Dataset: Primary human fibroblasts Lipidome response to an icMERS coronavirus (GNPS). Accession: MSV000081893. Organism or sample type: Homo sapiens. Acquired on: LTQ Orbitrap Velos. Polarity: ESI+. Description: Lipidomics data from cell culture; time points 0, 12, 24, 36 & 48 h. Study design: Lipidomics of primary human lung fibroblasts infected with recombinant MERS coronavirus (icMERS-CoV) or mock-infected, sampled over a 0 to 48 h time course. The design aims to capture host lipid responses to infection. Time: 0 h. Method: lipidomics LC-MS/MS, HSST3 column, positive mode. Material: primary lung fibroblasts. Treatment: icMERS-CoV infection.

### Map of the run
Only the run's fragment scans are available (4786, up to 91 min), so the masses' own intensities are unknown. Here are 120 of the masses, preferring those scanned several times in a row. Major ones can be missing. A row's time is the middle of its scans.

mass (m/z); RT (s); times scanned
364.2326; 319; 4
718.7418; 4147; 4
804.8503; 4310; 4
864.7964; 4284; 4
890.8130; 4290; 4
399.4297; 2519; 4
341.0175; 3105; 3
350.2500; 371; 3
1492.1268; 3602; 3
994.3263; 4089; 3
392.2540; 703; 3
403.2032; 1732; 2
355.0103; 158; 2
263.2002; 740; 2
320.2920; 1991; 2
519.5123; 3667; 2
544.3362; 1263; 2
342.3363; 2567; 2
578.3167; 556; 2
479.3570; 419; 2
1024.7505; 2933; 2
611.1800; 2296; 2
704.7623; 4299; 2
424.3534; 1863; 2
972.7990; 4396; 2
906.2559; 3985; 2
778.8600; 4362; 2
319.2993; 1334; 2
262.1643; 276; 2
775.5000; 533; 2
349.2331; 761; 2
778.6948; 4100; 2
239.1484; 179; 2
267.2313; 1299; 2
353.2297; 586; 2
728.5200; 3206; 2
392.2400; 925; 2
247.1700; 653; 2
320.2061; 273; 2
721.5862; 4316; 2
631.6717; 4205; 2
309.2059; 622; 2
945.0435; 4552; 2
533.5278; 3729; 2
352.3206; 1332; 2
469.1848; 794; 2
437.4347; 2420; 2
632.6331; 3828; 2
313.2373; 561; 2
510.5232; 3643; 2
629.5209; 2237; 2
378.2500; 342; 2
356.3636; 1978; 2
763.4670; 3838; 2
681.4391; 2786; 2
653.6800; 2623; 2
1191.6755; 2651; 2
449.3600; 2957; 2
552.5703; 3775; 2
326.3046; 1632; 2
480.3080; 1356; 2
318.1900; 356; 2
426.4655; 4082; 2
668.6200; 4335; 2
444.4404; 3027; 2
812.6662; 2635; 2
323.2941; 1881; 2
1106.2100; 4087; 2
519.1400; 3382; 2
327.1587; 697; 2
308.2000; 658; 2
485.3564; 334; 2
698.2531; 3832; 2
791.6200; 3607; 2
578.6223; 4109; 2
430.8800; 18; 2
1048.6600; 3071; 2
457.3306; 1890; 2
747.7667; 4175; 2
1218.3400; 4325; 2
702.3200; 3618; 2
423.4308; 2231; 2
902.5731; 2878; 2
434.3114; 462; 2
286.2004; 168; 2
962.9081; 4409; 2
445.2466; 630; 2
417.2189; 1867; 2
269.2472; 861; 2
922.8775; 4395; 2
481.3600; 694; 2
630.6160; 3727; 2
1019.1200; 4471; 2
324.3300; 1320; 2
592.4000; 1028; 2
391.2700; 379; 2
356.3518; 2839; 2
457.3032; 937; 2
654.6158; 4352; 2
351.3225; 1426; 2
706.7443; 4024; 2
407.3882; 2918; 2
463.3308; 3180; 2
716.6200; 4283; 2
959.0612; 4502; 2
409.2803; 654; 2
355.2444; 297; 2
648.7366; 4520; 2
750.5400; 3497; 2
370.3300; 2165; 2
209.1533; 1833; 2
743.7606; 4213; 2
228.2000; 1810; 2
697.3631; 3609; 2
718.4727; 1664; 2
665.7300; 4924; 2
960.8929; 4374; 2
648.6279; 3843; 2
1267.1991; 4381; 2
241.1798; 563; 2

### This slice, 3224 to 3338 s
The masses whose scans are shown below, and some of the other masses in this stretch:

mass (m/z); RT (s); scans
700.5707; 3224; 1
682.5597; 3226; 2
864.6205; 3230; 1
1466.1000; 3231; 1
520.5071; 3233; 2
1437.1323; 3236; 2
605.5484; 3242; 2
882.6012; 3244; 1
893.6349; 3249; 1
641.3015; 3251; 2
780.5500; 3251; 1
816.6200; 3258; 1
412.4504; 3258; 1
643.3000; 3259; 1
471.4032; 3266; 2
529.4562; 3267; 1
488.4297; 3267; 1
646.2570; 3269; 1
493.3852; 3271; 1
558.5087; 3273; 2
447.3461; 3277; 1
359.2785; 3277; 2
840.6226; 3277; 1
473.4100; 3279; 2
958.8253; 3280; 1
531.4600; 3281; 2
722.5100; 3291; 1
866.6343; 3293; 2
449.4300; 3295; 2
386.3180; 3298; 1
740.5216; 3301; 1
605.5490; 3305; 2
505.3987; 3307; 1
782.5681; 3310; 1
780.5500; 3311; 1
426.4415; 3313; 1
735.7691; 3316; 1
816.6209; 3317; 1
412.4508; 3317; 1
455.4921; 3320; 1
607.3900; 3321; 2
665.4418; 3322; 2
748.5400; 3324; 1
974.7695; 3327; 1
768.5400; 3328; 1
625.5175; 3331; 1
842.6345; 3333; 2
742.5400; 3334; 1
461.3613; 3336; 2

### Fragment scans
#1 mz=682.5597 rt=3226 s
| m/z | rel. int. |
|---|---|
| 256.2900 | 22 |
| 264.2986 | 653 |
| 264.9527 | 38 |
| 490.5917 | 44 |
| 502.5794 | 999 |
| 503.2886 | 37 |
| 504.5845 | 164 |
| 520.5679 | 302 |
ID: Ion formula C40H76NO7+; adduct and structure open. This scan alone may not settle the call. Some main peaks are unassigned, so the spectrum may be mixed.

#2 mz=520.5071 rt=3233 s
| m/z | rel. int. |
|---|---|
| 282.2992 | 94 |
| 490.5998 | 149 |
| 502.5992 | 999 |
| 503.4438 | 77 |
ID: Tentative composition C34H66NO2+. This scan alone may not settle the call. Some main peaks are unassigned, so the spectrum may be mixed.

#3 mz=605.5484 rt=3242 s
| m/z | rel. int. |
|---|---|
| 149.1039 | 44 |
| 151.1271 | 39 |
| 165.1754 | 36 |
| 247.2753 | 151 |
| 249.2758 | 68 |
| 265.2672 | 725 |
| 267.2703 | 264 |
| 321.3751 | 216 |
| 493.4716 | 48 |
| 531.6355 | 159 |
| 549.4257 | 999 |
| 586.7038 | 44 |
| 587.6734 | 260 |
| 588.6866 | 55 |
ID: Tentative composition C39H73O4+. This scan alone may not settle the call.

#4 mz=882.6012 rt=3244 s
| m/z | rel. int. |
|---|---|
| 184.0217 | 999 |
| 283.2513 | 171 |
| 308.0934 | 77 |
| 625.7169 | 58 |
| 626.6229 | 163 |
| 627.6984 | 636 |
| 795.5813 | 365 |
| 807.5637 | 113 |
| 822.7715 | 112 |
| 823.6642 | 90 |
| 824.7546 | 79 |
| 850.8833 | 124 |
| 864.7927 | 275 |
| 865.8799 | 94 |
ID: Tentative composition C52H85NO8P+. This scan alone may not settle the call.

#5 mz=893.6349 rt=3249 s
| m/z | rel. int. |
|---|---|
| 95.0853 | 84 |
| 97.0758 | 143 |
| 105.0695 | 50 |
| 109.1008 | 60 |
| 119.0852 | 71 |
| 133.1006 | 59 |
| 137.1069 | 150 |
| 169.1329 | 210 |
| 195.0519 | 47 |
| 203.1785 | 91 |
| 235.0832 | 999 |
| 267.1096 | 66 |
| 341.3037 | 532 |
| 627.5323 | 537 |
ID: Low-mass fragments fit 137.1069 C8H13N2+, 133.1006 C10H13+, 119.0852 C9H11+, 109.1008 C8H13+, 105.0695 C8H9+, 97.0758 C5H9N2+, 95.0853 C7H11+. No formula scored well. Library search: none.

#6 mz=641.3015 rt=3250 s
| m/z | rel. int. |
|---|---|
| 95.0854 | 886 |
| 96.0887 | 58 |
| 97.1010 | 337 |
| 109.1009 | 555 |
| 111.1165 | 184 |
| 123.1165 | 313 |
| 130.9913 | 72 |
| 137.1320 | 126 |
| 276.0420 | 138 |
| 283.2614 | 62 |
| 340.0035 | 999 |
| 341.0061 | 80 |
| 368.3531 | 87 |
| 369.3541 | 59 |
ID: Low-mass fragments fit 137.1320 C10H17+, 123.1165 C9H15+, 111.1165 C8H15+, 109.1009 C8H13+, 97.1010 C7H13+, 95.0854 C7H11+. No formula scored well. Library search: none.

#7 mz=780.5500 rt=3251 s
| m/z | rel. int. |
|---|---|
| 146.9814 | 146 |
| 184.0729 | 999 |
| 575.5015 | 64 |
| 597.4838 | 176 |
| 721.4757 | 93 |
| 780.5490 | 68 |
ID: Tentative composition C42H80NNaO8P+.
Peak formulas, by exact mass:
- m/z 146.9814 C2H5NaO4P+
- m/z 721.4757 C39H71NaO8P+ loss of C3H9N
- m/z 780.5490 C42H80NNaO8P+ precursor

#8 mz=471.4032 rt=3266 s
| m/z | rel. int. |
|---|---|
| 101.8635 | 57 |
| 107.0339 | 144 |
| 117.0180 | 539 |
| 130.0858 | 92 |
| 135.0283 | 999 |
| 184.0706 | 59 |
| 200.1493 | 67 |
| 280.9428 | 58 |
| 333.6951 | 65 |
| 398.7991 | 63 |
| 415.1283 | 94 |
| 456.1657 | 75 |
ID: Tentative composition C28H55O5+. This scan alone may not settle the call.
Peak formulas, by exact mass:
- m/z 107.0339 C3H7O4+
- m/z 117.0180 C4H5O4+
- m/z 135.0283 C4H7O5+

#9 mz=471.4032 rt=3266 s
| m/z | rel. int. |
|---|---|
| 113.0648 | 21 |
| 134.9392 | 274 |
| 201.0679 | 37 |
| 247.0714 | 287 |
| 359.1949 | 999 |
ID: Ion formula C28H55O5+; adduct and structure open. This scan alone may not settle the call. Some main peaks are unassigned, so the spectrum may be mixed.

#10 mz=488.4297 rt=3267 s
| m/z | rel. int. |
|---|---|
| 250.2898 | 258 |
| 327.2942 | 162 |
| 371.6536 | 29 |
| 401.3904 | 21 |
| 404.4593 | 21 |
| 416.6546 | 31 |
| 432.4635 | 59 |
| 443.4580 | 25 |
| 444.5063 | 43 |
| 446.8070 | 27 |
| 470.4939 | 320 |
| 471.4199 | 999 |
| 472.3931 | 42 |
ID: Tentative composition C28H58NO5+. Another ion of the same compound would help confirm this. Some main peaks are unassigned, so the spectrum may be mixed.

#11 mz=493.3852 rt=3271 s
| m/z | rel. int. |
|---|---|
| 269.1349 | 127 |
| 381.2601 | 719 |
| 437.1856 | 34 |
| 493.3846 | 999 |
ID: C28H54NaO5+; most likely C28H54O5 as [M+Na]+. No structure assigned.
Peak formulas, by exact mass:
- m/z 269.1349 C12H22NaO5+
- m/z 381.2601 C20H38NaO5+
- m/z 493.3846 C28H54NaO5+ precursor
Structure candidates for C28H54O5 [M+Na]+, most likely first:
- dioctyl 2-(8-hydroxyoctyl)-2-methylpropanedioate, CCCCCCCCOC(=O)C(C)(CCCCCCCCO)C(=O)OCCCCCCCC: 0.05
- 2-ethylhexyl 6-[6-(2-ethylhexoxy)-6-oxohexoxy]hexanoate, CCCCC(CC)COC(=O)CCCCCOCCCCCC(=O)OCC(CC)CCCC: 0.05
- other: 0.90

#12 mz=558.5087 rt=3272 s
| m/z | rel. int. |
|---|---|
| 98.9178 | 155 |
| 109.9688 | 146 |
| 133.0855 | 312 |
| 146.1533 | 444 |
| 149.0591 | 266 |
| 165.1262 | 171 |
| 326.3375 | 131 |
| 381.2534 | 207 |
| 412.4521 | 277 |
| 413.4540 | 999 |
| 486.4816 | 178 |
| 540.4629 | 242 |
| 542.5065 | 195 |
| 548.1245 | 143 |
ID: Tentative composition C33H68NO5+.

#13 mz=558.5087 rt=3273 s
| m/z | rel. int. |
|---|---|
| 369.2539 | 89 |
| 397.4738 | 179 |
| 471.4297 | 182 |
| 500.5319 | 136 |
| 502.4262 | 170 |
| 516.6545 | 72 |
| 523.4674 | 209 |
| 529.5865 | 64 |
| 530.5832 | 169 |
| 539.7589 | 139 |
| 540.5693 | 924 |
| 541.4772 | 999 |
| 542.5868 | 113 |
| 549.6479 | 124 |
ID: Tentative composition C33H68NO5+. This scan alone may not settle the call.

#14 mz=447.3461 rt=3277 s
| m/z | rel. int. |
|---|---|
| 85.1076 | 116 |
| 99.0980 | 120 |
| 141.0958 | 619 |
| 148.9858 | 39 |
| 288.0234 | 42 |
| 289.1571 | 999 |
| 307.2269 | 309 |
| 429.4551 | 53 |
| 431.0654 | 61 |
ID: Ion formula C28H47O4+; adduct and structure open. This scan alone may not settle the call. Some main peaks are unassigned, so the spectrum may be mixed.

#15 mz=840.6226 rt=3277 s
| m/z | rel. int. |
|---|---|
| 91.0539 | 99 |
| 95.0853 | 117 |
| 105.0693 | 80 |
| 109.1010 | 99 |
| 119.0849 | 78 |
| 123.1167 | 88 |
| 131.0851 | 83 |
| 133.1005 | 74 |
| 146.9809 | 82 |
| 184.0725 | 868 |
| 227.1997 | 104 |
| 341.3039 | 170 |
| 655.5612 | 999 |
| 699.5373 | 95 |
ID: Low-mass fragments fit 131.0851 C10H11+, 123.1167 C9H15+, 109.1010 C8H13+, 95.0853 C7H11+, 91.0539 C7H7+. No formula scored well. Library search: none.

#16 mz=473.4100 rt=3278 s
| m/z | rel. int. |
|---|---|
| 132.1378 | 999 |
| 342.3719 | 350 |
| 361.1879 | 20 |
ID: Formula candidates: C30H53N2O2+ 0.65. The first would be C30H52N2O2 as [M+H]+. Under C30H53N2O2+: assigned product ions: 342.3719 C22H48NO+, 132.1378 C7H18NO+. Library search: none.

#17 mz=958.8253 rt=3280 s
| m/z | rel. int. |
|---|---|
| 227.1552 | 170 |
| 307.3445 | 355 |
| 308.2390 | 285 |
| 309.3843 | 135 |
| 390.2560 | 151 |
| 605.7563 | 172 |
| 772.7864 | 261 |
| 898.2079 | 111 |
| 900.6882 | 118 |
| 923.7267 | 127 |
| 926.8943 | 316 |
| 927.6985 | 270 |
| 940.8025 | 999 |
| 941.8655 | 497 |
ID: Tentative composition C56H112NO10+.

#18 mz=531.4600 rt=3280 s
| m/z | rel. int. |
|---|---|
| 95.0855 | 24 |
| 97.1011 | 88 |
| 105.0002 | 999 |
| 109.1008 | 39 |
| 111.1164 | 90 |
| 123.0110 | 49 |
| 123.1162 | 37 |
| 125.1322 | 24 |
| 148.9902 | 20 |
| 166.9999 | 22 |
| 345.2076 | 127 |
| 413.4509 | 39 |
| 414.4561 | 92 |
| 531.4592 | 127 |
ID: Low-mass fragments fit 111.1164 C8H15+, 97.1011 C7H13+. No formula scored well. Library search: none.

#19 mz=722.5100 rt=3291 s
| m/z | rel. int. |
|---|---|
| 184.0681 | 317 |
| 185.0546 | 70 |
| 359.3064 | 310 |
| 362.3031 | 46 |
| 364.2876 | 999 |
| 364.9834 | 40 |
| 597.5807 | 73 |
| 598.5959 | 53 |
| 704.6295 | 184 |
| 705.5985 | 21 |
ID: Tentative composition C41H73NO7P+.
Peak formulas, by exact mass:
- m/z 362.3031 C23H40NO2+

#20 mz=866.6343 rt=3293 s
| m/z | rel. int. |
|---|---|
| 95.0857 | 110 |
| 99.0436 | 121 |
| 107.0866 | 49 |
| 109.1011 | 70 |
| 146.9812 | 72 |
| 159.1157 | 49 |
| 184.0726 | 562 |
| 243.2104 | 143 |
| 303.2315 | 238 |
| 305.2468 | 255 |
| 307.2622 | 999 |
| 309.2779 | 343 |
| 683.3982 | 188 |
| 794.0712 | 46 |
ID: Low-mass fragments fit 109.1011 C8H13+, 95.0857 C7H11+. No formula scored well. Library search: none.

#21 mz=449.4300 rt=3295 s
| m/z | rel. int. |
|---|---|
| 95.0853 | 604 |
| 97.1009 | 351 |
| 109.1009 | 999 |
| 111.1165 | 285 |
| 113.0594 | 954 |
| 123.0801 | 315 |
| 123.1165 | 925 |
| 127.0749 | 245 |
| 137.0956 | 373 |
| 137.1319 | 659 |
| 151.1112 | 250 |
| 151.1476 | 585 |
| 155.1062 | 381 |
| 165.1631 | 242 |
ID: Low-mass fragments fit 151.1476 C11H19+, 137.1319 C10H17+, 123.1165 C9H15+, 111.1165 C8H15+, 109.1009 C8H13+, 97.1009 C7H13+, 95.0853 C7H11+. No formula scored well. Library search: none.

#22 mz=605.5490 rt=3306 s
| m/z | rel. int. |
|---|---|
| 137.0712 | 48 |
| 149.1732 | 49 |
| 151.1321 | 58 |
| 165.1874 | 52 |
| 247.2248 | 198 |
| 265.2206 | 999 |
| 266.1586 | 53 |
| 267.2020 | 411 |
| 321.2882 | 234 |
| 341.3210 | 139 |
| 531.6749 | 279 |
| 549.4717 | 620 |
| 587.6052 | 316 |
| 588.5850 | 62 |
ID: Tentative composition C39H73O4+.

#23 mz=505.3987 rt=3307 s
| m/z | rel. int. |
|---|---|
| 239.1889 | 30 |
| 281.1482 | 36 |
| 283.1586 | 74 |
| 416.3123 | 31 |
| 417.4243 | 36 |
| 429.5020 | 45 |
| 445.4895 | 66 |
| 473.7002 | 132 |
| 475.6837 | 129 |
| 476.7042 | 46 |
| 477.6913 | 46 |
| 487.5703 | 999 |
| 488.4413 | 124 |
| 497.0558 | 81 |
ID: Reads as siloxane background ion. This scan alone may not settle the call.

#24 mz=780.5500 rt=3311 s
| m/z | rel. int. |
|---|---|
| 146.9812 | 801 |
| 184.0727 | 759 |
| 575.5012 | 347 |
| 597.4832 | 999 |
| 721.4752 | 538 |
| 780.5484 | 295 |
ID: C42H80NNaO8P+; most likely C42H80NO8P as [M+Na]+. No structure assigned.
Peak formulas, by exact mass:
- m/z 146.9812 C2H5NaO4P+
- m/z 721.4752 C39H71NaO8P+ loss of C3H9N
- m/z 780.5484 C42H80NNaO8P+ precursor

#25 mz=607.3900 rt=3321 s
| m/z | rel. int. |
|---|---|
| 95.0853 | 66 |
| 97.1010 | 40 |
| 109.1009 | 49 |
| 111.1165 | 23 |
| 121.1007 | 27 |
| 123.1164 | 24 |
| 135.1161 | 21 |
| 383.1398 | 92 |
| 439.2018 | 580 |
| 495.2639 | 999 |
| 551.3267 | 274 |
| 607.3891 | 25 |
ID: C38H56O4P+; most likely C38H55O4P as [M+H]+. No structure assigned.
Peak formulas, by exact mass:
- m/z 95.0853 C7H11+
- m/z 109.1009 C8H13+
- m/z 383.1398 C22H24O4P+
- m/z 439.2018 C26H32O4P+
- m/z 495.2639 C30H40O4P+
- m/z 551.3267 C34H48O4P+ loss of C4H8
- m/z 607.3891 C38H56O4P+ precursor
Structure candidates for C38H55O4P [M+H]+, most likely first:
- CC(C)(C)c1ccc(OP(=O)(Oc2ccc(C(C)(C)C)cc2C(C)(C)C)Oc2ccc(C(C)(C)C)cc2C(C)(C)C)cc1 (in silico): 0.16
- (2-tert-butylphenyl) bis(2,4-ditert-butylphenyl) phosphate, CC(C)(C)c1ccc(OP(=O)(Oc2ccccc2C(C)(C)C)Oc2ccc(C(C)(C)C)cc2C(C)(C)C)c(C(C)(C)C)c1: 0.04
- other: 0.80

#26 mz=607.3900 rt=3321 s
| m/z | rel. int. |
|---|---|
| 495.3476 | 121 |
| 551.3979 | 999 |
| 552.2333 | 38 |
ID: C38H56O4P+; most likely C38H55O4P as [M+H]+. No structure assigned. This scan alone may not settle the call.
Structure candidates for C38H55O4P [M+H]+, most likely first:
- CC(C)(C)c1ccc(OP(=O)(Oc2ccc(C(C)(C)C)cc2C(C)(C)C)Oc2ccc(C(C)(C)C)cc2C(C)(C)C)cc1 (in silico): 0.13
- (2-tert-butylphenyl) bis(2,4-ditert-butylphenyl) phosphate, CC(C)(C)c1ccc(OP(=O)(Oc2ccccc2C(C)(C)C)Oc2ccc(C(C)(C)C)cc2C(C)(C)C)c(C(C)(C)C)c1: 0.03
- other: 0.84

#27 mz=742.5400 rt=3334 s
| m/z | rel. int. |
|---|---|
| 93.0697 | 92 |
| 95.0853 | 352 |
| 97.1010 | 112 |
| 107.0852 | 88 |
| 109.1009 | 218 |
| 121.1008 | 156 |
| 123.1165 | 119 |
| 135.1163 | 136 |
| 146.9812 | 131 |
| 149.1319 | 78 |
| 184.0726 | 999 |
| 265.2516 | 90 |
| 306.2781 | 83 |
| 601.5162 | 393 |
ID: Ion formula C41H77NO8P+; adduct and structure open.
Peak formulas, by exact mass:
- m/z 93.0697 C7H9+
- m/z 95.0853 C7H11+
- m/z 97.1010 C7H13+
- m/z 107.0852 C8H11+
- m/z 109.1009 C8H13+
- m/z 121.1008 C9H13+
- m/z 123.1165 C9H15+
- m/z 135.1163 C10H15+
- m/z 149.1319 C11H17+
- m/z 184.0726 C5H15NO4P+
- m/z 265.2516 C18H33O+
- m/z 306.2781 C20H36NO+
- m/z 601.5162 C39H69O4+

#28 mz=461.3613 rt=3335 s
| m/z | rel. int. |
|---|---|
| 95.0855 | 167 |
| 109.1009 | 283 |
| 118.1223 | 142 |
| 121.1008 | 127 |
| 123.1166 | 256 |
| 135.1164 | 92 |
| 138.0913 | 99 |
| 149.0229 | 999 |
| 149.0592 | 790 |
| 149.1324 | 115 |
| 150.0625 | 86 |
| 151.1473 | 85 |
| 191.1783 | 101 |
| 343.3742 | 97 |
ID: Tentative composition C29H49O4+.
Peak formulas, by exact mass:
- m/z 95.0855 C7H11+
- m/z 109.1009 C8H13+
- m/z 121.1008 C9H13+
- m/z 123.1166 C9H15+
- m/z 135.1164 C10H15+
- m/z 149.0229 C8H5O3+
- m/z 149.0592 C9H9O2+
- m/z 149.1324 C11H17+
- m/z 151.1473 C11H19+
- m/z 191.1783 C14H23+

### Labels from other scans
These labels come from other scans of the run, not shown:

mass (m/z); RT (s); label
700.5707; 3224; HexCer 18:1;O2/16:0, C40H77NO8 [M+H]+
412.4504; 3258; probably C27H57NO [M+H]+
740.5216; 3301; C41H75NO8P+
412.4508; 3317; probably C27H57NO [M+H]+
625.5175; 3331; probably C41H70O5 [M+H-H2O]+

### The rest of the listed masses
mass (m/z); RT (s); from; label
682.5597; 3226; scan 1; probably C40H76NO7+ (the spectrum may be mixed)
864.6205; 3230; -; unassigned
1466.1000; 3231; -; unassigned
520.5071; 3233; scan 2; tentatively C34H66NO2+ (the spectrum may be mixed)
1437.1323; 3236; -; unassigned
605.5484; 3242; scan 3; tentatively C39H73O4+
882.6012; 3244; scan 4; tentatively C52H85NO8P+
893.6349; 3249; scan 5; unassigned
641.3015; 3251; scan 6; unassigned
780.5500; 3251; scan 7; tentatively C42H80NNaO8P+
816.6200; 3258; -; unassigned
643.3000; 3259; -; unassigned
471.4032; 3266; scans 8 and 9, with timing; probably [M+H]+ of the molecule that gives 493.3852 (C28H54O5)
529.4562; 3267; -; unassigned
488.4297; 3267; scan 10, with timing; probably [M+NH4]+ of the molecule that gives 493.3852 (C28H54O5)
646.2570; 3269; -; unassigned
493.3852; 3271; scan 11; probably C28H54O5 [M+Na]+
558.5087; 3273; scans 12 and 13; tentatively C33H68NO5+
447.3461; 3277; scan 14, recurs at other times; probably C28H47O4+ (the spectrum may be mixed) (perhaps background, or a peak's tail)
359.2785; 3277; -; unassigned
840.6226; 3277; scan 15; unassigned
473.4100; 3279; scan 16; unassigned
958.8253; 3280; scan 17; tentatively C56H112NO10+
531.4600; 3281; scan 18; unassigned
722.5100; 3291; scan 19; tentatively C41H73NO7P+
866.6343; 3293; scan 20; unassigned
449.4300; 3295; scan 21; unassigned
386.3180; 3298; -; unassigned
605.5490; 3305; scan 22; tentatively C39H73O4+
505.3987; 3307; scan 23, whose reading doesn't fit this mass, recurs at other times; unassigned (perhaps background, or a peak's tail)
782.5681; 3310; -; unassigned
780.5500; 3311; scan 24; probably C42H80NO8P [M+Na]+
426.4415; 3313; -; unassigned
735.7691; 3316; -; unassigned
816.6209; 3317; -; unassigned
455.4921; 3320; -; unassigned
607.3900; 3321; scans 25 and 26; probably C38H55O4P [M+H]+
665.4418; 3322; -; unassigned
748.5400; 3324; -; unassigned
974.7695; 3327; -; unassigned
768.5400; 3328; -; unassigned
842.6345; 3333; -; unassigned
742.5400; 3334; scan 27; C41H77NO8P+
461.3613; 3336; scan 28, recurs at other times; tentatively C29H49O4+ (perhaps background, or a peak's tail)

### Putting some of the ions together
- At 3271 s, 3 masses probably come from one molecule, C28H54O5: 493.3852 [M+Na]+, 471.4032 [M+H]+ and 488.4297 [M+NH4]+.